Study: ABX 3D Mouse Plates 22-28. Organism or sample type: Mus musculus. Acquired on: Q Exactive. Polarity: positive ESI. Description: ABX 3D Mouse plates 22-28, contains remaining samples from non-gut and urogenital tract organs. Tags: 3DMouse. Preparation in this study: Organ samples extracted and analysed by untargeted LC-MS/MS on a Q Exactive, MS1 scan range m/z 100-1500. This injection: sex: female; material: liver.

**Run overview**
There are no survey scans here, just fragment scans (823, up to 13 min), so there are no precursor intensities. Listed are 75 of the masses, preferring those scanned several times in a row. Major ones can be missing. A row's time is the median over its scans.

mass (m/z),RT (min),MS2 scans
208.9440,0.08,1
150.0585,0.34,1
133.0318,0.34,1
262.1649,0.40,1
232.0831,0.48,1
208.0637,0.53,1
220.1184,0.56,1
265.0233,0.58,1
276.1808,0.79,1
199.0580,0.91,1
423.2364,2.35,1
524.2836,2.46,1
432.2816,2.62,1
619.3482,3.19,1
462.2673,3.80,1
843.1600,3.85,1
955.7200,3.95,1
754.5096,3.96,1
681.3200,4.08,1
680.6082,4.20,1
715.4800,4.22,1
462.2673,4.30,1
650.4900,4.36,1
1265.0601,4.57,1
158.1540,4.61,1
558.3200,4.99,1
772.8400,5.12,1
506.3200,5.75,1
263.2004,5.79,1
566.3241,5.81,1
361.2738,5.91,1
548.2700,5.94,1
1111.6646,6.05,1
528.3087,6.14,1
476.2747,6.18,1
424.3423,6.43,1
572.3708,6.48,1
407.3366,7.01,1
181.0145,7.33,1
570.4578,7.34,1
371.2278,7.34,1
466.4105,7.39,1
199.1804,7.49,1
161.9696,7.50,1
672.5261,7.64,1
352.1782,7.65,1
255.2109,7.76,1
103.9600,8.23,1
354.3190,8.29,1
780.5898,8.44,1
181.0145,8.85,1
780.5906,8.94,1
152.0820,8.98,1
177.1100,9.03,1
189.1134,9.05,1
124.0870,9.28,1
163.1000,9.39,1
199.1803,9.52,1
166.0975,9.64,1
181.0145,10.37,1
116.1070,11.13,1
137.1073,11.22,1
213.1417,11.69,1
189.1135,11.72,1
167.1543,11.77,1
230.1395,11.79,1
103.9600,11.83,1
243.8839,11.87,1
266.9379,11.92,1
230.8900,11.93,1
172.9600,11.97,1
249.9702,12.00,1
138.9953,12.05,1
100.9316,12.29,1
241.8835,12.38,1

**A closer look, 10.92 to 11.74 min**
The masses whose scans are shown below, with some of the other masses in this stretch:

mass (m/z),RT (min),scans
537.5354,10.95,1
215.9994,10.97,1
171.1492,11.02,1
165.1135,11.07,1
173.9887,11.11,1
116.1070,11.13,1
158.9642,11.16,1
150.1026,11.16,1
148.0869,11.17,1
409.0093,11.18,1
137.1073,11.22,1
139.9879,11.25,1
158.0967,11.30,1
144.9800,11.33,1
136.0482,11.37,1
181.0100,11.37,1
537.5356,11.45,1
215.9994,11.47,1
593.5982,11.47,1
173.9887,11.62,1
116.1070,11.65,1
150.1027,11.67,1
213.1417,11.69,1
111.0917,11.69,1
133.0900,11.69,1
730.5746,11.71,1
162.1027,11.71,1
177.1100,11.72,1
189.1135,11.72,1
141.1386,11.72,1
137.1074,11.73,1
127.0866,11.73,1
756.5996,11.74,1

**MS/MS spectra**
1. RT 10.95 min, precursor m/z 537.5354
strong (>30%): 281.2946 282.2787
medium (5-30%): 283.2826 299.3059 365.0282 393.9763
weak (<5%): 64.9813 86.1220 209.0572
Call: Tentatively N-[2-(hexadecanoylamino)ethyl]hexadecanamide, CCCCCCCCCCCCCCCC(=O)NCCNC(=O)CCCCCCCCCCCCCCC or a related isomer (C34H68N2O2, [M+H]+). Class: Fatty Acyls.
Peaks: 299.3059 = C18H39N2O+; 282.2787 = C18H36NO+; 281.2946 = C18H37N2+

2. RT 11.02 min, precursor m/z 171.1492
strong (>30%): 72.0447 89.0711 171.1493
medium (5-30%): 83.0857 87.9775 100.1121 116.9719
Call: Likely formula C9H18N2O ([M+H]+, ion C9H19N2O+).
Possible structures for C9H18N2O [M+H]+ (probability): 3-Cyclohexyl-1,1-dimethylurea, CN(C)C(=O)NC1CCCCC1, p=0.19; not listed, p=0.81
Peaks: 171.1493 = precursor; 100.1121 = C6H14N+ loss of C3H5NO; 89.0711 = C3H9N2O+ loss of C6H10; 83.0857 = C6H11+ loss of C3H8N2O; 72.0447 = C3H6NO+ loss of C6H13N

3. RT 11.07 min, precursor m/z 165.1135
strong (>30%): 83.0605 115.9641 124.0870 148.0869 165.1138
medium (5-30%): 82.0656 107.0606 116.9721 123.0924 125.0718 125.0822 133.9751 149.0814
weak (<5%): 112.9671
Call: The ion is C8H13N4+.
Peaks: 165.1138 = precursor; 149.0814 = C7H9N4+ loss of CH4; 148.0869 = C8H10N3+ loss of NH3; 125.0822 = C5H9N4+ loss of C3H4; 124.0870 = C6H10N3+ loss of C2H3N; 123.0924 = C7H11N2+ loss of CH2N2; 107.0606 = C6H7N2+ loss of C2H6N2; 83.0605 = C4H7N2+ loss of C4H6N2; 82.0656 = C5H8N+ loss of C3H5N3

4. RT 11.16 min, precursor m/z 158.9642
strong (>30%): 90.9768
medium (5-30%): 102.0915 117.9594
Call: Likely salt cluster ion.

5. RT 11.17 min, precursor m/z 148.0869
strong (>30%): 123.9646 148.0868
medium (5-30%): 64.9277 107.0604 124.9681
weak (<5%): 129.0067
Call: The ion is C8H10N3+. This scan alone may not settle the call.

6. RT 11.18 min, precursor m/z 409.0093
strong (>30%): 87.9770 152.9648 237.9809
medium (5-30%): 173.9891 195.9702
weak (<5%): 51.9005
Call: Likely inorganic or metal-containing ion.

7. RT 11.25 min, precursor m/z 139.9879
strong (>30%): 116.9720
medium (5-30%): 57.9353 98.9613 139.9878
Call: Likely inorganic or metal-containing ion.

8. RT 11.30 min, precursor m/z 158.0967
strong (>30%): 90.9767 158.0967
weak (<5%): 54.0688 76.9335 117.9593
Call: Likely inorganic or metal-containing ion. This scan alone may not settle the call.

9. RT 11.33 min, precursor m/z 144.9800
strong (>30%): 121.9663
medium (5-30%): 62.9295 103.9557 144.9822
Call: Likely inorganic or metal-containing ion. This scan alone may not settle the call.

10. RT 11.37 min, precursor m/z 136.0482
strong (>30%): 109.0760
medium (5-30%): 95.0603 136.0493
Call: The ion is C4H7N3NaO+. This ion alone may not settle the call.

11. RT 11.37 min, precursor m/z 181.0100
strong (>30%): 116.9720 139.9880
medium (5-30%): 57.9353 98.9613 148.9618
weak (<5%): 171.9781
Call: Likely inorganic or metal-containing ion.

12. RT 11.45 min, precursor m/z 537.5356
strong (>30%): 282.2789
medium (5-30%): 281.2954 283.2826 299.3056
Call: Tentatively N-[2-(hexadecanoylamino)ethyl]hexadecanamide, CCCCCCCCCCCCCCCC(=O)NCCNC(=O)CCCCCCCCCCCCCCC or a related isomer (C34H68N2O2, [M+H]+). Class: Fatty Acyls.
Peaks: 299.3056 = C18H39N2O+; 282.2789 = C18H36NO+; 281.2954 = C18H37N2+

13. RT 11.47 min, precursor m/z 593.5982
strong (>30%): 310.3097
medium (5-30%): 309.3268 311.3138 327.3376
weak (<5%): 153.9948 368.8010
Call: Likely CCCCCCCCCCCCCCCCCC(=O)NCCNC(=O)CCCCCCCCCCCCCCCCC or a close isomer (C38H76N2O2, [M+H]+). Class: Fatty Acyls.
Peaks: 327.3376 = C20H43N2O+; 310.3097 = C20H40NO+; 309.3268 = C20H41N2+

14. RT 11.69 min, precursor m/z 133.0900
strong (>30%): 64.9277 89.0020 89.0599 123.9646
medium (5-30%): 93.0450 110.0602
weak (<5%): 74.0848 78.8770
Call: No formula scored well. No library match.

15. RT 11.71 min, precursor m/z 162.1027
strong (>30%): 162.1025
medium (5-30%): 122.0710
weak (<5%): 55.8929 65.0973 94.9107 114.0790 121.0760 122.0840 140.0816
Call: The ion is C9H12N3+. This scan alone may not settle the call.
Peaks: 162.1025 = precursor; 122.0840 = C7H10N2+•; 122.0710 = C6H8N3+ loss of C3H4; 121.0760 = C7H9N2+ loss of C2H3N

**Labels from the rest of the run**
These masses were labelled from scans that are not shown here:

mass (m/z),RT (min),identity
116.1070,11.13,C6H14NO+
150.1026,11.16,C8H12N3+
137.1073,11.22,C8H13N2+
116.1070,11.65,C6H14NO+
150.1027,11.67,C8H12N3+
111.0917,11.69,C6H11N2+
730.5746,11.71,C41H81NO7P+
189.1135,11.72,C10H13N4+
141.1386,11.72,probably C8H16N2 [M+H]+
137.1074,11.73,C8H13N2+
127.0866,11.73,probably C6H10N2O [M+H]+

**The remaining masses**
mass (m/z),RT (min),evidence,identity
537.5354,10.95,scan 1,"tentatively N-[2-(hexadecanoylamino)ethyl]hexadecanamide or an isomer, C34H68N2O2 [M+H]+, usually a lab contaminant"
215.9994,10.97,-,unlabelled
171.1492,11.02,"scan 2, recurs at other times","probably C9H18N2O [M+H]+ (perhaps background, or a peak's tail)"
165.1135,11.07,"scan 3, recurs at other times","C8H13N4+ (perhaps background, or a peak's tail)"
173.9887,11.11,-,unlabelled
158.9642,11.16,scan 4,probably a salt cluster ion
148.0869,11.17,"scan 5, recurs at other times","probably C8H10N3+ (perhaps background, or a peak's tail)"
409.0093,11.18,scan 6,probably an inorganic or metal-containing ion
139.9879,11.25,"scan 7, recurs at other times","probably an inorganic or metal-containing ion (perhaps background, or a peak's tail)"
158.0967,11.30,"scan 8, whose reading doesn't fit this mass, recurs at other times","unlabelled (perhaps background, or a peak's tail)"
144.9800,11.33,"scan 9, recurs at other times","probably an inorganic or metal-containing ion (perhaps background, or a peak's tail)"
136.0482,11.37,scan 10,probably C4H7N3NaO+
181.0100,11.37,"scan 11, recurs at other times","probably an inorganic or metal-containing ion (perhaps background, or a peak's tail)"
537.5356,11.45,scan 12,"tentatively N-[2-(hexadecanoylamino)ethyl]hexadecanamide or an isomer, C34H68N2O2 [M+H]+, usually a lab contaminant"
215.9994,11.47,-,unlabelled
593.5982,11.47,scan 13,"likely CCCCCCCCCCCCCCCCCC(=O)NCCNC(=O)CCCCCCCCCCCCCCCCC or an isomer, C38H76N2O2 [M+H]+, usually a lab contaminant"
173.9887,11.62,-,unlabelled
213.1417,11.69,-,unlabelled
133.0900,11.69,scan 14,unlabelled
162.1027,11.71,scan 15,probably C9H12N3+
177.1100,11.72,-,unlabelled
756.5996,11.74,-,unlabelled